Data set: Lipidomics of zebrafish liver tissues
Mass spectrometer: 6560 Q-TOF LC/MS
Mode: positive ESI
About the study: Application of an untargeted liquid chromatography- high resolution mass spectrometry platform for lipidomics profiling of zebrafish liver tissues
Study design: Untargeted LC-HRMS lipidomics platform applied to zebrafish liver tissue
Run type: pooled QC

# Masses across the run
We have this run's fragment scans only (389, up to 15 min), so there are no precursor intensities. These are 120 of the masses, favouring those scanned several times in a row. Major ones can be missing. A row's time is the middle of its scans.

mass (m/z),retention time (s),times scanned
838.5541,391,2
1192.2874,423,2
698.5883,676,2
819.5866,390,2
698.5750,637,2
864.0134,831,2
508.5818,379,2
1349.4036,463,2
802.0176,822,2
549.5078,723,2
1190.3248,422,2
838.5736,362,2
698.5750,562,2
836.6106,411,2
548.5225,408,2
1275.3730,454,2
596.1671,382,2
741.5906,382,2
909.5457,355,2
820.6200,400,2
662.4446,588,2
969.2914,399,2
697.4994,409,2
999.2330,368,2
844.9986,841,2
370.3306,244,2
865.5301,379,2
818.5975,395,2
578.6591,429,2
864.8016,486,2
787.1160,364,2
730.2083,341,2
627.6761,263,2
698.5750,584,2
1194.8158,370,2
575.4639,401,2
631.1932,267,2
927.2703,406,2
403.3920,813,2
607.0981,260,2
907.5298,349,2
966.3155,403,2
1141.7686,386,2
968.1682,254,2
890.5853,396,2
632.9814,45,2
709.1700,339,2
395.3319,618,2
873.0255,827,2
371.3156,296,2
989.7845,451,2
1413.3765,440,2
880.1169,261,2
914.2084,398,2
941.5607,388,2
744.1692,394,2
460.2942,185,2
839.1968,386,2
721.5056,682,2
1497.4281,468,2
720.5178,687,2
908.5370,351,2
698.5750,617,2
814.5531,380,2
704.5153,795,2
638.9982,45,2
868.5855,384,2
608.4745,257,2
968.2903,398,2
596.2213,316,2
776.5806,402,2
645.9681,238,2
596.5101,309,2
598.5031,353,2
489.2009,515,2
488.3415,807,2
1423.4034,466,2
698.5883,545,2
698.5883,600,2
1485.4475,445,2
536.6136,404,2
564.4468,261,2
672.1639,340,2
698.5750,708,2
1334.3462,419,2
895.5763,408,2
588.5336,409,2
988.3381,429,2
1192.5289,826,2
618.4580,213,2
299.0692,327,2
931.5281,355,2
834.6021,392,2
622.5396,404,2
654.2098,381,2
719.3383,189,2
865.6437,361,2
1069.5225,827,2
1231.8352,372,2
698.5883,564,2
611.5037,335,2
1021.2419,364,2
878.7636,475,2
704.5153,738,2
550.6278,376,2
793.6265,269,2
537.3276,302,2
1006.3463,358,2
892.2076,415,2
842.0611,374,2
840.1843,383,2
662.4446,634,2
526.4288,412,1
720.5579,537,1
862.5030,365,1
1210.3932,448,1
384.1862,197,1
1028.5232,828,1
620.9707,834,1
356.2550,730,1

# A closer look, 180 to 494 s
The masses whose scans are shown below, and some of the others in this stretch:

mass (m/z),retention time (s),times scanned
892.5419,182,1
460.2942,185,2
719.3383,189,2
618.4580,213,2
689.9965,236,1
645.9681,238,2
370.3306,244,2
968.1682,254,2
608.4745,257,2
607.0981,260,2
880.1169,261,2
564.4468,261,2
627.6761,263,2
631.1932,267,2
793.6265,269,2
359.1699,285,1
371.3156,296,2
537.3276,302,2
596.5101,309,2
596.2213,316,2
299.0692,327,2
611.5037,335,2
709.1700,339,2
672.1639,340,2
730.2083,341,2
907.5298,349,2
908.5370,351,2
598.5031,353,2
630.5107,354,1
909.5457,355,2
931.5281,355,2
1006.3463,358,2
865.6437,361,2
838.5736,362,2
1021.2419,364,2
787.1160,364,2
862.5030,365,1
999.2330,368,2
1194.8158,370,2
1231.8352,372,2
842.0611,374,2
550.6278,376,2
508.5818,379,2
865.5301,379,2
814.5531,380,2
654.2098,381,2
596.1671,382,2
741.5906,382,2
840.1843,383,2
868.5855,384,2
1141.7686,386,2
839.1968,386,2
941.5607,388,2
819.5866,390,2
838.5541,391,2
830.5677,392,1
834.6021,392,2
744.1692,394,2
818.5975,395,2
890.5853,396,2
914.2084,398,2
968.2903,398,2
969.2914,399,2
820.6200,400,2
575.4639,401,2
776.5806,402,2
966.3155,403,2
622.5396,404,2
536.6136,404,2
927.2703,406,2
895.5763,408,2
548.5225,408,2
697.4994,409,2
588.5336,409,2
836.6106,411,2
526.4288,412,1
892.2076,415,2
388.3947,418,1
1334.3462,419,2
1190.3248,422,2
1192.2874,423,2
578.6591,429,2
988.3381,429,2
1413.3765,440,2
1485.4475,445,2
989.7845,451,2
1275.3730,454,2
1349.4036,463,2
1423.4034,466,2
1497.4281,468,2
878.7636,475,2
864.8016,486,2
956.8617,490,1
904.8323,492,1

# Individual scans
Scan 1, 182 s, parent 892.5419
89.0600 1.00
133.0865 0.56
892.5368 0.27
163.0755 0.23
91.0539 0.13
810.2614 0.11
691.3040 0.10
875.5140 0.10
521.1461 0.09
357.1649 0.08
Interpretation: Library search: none. Formula: undetermined. By mass alone: 133.0865 C6H13O3+, 91.0539 C7H7+, 89.0600 C4H9O2+. Commonly read as 133.0865 (polyethylene glycol unit), 89.0600 (polyethylene glycol unit), though other structures fit.

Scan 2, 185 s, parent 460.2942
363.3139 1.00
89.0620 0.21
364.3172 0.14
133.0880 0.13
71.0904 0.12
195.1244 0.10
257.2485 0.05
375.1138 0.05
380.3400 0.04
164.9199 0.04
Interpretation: Ion formula probably C20H46NO8S+. This scan alone may not settle the call.

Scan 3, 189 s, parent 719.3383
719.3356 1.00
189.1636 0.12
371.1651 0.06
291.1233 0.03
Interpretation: Ion formula probably C42H44N6NaO4+. Estimated probability 0.54.
Peak formulas, by exact mass:
m/z 189.1636 C14H21+
m/z 371.1651 C25H23O3+
m/z 719.3356 C42H44N6NaO4+ precursor

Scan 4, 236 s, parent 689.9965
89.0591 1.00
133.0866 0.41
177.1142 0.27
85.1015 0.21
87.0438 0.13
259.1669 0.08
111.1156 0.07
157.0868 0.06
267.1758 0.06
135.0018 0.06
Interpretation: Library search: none. Formula: undetermined. By mass alone: 157.0868 C8H13O3+, 133.0866 C6H13O3+, 89.0591 C4H9O2+, 87.0438 C4H7O2+, 85.1015 C6H13+. Commonly read as 133.0866 (polyethylene glycol unit), 89.0591 (polyethylene glycol unit), though other structures fit.

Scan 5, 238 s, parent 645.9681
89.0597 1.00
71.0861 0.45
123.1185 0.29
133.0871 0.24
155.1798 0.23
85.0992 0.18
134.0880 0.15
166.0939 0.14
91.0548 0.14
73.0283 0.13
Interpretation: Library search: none. Formula: undetermined. By mass alone: 155.1798 C11H23+, 91.0548 C7H7+, 89.0597 C4H9O2+, 73.0283 C3H5O2+, 71.0861 C5H11+. Commonly read as 89.0597 (polyethylene glycol unit), though other structures fit.

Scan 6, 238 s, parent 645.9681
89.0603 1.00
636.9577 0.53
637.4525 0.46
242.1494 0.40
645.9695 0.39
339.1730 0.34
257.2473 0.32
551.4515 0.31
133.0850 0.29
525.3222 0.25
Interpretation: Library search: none. Formula: undetermined. By mass alone: 89.0603 C4H9O2+. Commonly read as 89.0603 (polyethylene glycol unit), though other structures fit.

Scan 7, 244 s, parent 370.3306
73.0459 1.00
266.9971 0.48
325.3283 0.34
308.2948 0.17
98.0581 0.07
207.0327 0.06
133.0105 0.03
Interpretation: Reads as siloxane background ion. Estimated probability 0.95.

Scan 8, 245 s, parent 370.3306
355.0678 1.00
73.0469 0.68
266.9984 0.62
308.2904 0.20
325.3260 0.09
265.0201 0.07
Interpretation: Reads as siloxane background ion. Estimated probability 0.95.

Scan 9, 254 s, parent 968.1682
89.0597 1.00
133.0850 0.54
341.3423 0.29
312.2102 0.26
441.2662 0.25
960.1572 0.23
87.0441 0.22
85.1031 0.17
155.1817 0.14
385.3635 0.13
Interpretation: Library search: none. Formula: undetermined. By mass alone: 89.0597 C4H9O2+, 87.0441 C4H7O2+. Commonly read as 89.0597 (polyethylene glycol unit), though other structures fit.

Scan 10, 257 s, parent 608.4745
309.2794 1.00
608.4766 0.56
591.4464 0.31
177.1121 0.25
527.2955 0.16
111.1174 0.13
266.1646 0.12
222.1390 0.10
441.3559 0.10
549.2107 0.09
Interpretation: C32H66NO9+; most likely C32H62O9 as [M+NH4]+. No structure assigned. This scan alone may not settle the call. Estimated probability 0.93.
Structure candidates for C32H62O9 [M+NH4]+, most likely first:
CCCCCCCCC=CCCCCCCCC(=O)OCCOCCOCCOCCOCCOCCOCCO (in silico) 19%
other 81%
Peak formulas, by exact mass:
m/z 111.1174 C8H15+
m/z 222.1390 C17H18+•
m/z 266.1646 C19H22O+•
m/z 309.2794 C20H37O2+
m/z 591.4464 C32H63O9+ loss of NH3
m/z 608.4766 C32H66NO9+ precursor

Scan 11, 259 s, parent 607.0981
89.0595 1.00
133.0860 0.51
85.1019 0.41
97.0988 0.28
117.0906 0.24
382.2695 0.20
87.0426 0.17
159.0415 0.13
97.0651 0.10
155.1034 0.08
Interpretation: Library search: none. Formula: undetermined. By mass alone: 97.0651 C6H9O+, 89.0595 C4H9O2+, 85.1019 C6H13+. Commonly read as 89.0595 (polyethylene glycol unit), though other structures fit.

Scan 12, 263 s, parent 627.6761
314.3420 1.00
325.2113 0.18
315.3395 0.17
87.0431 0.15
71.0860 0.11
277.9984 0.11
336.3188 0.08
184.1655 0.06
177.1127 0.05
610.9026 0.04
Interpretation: The ion at 314.3420 would be the monomer if this is a proton-bound dimer. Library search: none. Formula: undetermined. By mass alone: 87.0431 C4H7O2+, 71.0860 C5H11+.

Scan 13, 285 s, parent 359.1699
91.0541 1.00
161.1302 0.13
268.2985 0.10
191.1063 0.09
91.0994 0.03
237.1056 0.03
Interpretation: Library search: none. Ranked ion formulas (unconfirmed): C15H28NaO8+ 0.26. By mass alone: 91.0541 C7H7+. Commonly read as 91.0541 (benzyl or tropylium), though other structures fit.

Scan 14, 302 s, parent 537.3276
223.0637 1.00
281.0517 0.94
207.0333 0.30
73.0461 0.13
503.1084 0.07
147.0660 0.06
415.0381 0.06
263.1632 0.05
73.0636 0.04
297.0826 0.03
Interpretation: Reads as siloxane background ion. Estimated probability 0.95.

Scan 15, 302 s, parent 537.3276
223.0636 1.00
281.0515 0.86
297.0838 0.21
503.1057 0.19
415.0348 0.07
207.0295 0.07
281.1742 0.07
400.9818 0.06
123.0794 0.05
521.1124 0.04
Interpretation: Reads as siloxane background ion. Estimated probability 0.95.

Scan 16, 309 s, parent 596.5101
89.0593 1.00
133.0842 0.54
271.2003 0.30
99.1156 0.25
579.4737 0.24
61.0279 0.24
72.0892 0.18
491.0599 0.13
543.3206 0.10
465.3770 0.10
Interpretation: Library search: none. Formula: undetermined. By mass alone: 89.0593 C4H9O2+, 61.0279 C2H5O2+. Commonly read as 89.0593 (polyethylene glycol unit), though other structures fit.

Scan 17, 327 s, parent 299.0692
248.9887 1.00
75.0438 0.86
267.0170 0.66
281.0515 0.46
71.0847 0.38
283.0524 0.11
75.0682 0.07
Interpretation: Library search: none. Formula: undetermined. By mass alone: 75.0438 C3H7O2+, 71.0847 C5H11+.

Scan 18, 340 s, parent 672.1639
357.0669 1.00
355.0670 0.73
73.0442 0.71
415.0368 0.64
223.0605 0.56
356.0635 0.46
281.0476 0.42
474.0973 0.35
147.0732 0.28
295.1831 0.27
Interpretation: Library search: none. Formula: undetermined.

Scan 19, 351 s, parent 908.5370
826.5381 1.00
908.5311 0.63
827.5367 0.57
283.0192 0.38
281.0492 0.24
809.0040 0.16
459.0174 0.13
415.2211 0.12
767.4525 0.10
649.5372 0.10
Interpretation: Ion formula probably C47H81NaO13P+. The selected precursor is its M+1 isotope peak.

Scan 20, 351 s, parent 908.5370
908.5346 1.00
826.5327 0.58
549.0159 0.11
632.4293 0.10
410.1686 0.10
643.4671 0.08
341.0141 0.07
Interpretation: Ion formula probably C47H81NaO13P+. The selected precursor is its M+1 isotope peak.

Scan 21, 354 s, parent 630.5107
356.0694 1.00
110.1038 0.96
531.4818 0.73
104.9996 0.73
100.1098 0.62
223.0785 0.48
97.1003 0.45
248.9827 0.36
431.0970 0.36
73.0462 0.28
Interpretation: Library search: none. Formula: undetermined. By mass alone: 97.1003 C7H13+.

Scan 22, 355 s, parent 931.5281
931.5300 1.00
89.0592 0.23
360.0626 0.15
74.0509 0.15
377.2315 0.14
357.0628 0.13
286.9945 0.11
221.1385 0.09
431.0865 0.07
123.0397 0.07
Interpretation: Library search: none. Formula: undetermined. By mass alone: 89.0592 C4H9O2+. Commonly read as 89.0592 (polyethylene glycol unit), though other structures fit.

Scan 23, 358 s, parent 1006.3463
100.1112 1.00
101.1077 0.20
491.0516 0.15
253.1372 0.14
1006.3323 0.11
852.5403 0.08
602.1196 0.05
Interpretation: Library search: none. Formula: undetermined. By mass alone: 101.1077 C5H13N2+, 100.1112 C6H14N+.

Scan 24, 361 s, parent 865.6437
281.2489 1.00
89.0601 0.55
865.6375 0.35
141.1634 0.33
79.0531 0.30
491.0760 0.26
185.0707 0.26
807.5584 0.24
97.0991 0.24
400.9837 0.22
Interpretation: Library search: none. Formula: undetermined. By mass alone: 141.1634 C10H21+, 89.0601 C4H9O2+. Commonly read as 89.0601 (polyethylene glycol unit), though other structures fit.

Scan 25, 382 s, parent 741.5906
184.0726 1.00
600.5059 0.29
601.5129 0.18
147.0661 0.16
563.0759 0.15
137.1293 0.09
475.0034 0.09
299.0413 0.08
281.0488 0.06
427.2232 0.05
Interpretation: C42H82N2O6P+; most likely C42H81N2O6P as [M+H]+. No structure assigned. This scan alone may not settle the call. Estimated probability 0.71.
Peak formulas, by exact mass:
m/z 184.0726 C5H15NO4P+

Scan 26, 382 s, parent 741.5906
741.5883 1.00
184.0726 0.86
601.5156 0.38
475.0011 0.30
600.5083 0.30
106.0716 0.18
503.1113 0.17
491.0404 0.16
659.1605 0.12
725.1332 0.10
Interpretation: Ion formula probably C42H82N2O6P+. This scan alone may not settle the call.

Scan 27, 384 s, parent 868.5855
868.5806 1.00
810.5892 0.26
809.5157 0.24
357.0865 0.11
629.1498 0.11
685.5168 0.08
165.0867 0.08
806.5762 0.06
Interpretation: Ion formula probably C46H83N3O10P+. Another ion of the same compound would help confirm this. Estimated probability 0.54.
Peak formulas, by exact mass:
m/z 165.0867 C5H13N2O4+
m/z 809.5157 C44H76NO10P+•
m/z 810.5892 C45H83N2O8P+•
m/z 868.5806 C46H83N3O10P+ precursor

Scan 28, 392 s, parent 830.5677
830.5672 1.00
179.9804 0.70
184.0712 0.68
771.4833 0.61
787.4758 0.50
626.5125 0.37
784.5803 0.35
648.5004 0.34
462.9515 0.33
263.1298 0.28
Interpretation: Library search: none. Formula: undetermined. Losses from the precursor: C3H9N to 771.4833.

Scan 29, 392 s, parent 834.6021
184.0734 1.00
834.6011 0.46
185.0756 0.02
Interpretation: Ion formula probably C48H85NO8P+. Estimated probability 0.63.
Peak formulas, by exact mass:
m/z 184.0734 C5H15NO4P+
m/z 834.6011 C48H85NO8P+ precursor

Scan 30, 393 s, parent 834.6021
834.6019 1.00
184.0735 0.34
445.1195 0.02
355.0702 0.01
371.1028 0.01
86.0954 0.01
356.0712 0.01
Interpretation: Ion formula probably C48H85NO8P+. Estimated probability 0.63.
Peak formulas, by exact mass:
m/z 184.0735 C5H15NO4P+
m/z 834.6019 C48H85NO8P+ precursor

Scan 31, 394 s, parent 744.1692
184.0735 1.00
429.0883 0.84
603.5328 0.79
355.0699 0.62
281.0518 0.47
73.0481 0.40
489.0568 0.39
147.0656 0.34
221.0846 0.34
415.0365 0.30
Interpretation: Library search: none. Formula: undetermined.

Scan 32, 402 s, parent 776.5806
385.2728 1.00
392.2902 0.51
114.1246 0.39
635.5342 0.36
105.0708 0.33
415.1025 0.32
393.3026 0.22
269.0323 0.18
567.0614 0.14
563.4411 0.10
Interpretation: Ion formula probably C38H82NO14+. This spectrum alone may not be enough to confirm it. Estimated probability 0.61.
Peak formulas, by exact mass:
m/z 105.0708 C8H9+
m/z 385.2728 C25H37O3+
m/z 392.2902 C24H40O4+•
m/z 393.3026 C27H39NO+•

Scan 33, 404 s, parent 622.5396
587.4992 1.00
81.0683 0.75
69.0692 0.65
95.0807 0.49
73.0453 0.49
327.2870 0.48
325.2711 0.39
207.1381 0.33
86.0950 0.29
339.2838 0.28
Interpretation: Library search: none. Formula: undetermined. Losses from the precursor: H2O + NH3 to 587.4992. By mass alone: 69.0692 C5H9+.

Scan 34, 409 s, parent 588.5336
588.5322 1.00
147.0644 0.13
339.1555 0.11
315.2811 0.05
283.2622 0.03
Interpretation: A weak lead: Cer 36:1;O2, C36H71NO3, [M+Na]+. Another ion of the same compound would help confirm this. Estimated probability 0.69.
Peak formulas, by exact mass:
m/z 283.2622 C18H35O2+
m/z 588.5322 C36H71NNaO3+ precursor

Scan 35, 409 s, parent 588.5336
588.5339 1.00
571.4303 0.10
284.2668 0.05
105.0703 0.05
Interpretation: Ion formula probably C36H71NNaO3+. Another ion of the same compound would help confirm this.

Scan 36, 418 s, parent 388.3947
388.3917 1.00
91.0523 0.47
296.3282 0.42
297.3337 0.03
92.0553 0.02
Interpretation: Ion formula probably C27H50N+. This scan alone may not settle the call.

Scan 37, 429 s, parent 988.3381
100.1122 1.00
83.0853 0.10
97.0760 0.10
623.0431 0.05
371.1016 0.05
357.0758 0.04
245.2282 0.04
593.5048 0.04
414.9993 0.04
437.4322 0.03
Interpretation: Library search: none. Formula: undetermined. By mass alone: 100.1122 C6H14N+, 97.0760 C5H9N2+, 83.0853 C6H11+.

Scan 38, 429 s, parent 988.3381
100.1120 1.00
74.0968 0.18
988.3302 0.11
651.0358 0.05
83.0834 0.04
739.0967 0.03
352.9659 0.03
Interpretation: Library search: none. Formula: undetermined. By mass alone: 100.1120 C6H14N+, 74.0968 C4H12N+.

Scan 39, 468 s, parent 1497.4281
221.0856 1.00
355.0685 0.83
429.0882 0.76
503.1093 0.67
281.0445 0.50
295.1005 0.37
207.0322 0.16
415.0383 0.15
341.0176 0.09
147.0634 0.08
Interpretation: Reads as siloxane background ion. Estimated probability 0.95.

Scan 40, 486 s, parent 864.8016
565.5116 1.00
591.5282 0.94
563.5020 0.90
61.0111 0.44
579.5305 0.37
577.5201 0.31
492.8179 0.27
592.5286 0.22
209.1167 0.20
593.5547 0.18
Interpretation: Ion formula probably C54H104NO6+. The selected precursor is its M+2 isotope peak.

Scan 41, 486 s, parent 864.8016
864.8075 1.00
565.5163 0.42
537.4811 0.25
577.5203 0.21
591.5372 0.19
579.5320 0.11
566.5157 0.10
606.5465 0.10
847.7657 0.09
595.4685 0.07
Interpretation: Ion formula probably C54H104NO6+. The selected precursor is its M+2 isotope peak. Estimated probability 0.73.

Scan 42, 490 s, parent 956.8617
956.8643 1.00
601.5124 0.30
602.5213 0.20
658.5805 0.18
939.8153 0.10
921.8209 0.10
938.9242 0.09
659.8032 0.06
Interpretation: Ion formula probably C61H112NO6+. The selected precursor is its M+2 isotope peak.

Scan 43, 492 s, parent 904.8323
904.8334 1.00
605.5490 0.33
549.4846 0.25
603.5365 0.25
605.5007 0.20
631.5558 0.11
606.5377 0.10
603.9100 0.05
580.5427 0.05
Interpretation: Ion formula probably C57H108NO6+. The selected precursor is its M+2 isotope peak. Estimated probability 0.72.

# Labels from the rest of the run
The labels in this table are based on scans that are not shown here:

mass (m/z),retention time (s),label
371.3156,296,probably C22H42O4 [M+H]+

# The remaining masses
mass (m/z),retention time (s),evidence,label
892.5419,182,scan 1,unassigned
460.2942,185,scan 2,tentatively C20H46NO8S+
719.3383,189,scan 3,tentatively C42H44N6NaO4+
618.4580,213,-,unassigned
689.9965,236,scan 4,unassigned
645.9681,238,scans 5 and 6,unassigned
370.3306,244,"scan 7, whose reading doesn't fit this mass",unassigned
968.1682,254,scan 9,unassigned
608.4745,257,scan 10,probably C32H62O9 [M+NH4]+
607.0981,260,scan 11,unassigned
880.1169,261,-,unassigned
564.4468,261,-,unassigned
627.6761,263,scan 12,unassigned
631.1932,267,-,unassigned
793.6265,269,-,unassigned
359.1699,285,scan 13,unassigned
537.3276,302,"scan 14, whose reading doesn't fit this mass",unassigned
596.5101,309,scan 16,unassigned
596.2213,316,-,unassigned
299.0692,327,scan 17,unassigned
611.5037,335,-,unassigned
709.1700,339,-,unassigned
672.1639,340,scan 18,unassigned
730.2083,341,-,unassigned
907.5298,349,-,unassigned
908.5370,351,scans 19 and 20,perhaps an isotope peak of C47H81NaO13P+
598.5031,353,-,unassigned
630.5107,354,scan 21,unassigned
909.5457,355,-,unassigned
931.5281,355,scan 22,unassigned
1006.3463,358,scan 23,unassigned
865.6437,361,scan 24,unassigned
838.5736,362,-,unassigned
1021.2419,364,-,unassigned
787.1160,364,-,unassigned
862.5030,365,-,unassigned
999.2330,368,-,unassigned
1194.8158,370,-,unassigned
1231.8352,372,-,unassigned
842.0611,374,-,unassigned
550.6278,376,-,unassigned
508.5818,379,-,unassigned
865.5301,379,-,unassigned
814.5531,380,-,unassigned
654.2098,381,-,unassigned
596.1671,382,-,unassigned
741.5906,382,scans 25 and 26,probably C42H81N2O6P [M+H]+
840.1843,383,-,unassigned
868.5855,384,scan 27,tentatively C46H83N3O10P+
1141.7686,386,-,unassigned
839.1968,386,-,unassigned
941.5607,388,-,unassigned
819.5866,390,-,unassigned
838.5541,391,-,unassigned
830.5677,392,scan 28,unassigned
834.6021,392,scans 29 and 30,tentatively C48H85NO8P+
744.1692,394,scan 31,unassigned
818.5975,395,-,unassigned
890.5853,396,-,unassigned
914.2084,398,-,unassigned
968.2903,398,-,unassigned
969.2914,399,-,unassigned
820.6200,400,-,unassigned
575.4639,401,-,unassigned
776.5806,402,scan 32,tentatively C38H82NO14+
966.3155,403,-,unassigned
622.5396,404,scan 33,unassigned
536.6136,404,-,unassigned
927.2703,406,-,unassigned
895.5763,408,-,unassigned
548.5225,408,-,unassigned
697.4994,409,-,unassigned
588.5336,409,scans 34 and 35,"tentatively Cer 36:1;O2, C36H71NO3 [M+Na]+"
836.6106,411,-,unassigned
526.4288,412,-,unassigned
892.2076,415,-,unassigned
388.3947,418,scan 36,tentatively C27H50N+
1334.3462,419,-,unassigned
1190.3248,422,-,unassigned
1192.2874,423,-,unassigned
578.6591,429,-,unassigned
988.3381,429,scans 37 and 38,unassigned
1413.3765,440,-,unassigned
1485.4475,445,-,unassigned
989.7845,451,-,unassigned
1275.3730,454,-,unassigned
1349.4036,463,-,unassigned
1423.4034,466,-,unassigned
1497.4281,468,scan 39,probably a siloxane background ion
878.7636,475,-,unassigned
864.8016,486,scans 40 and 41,perhaps an isotope peak of C54H104NO6+
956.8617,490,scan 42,perhaps an isotope peak of C61H112NO6+
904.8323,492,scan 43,perhaps an isotope peak of C57H108NO6+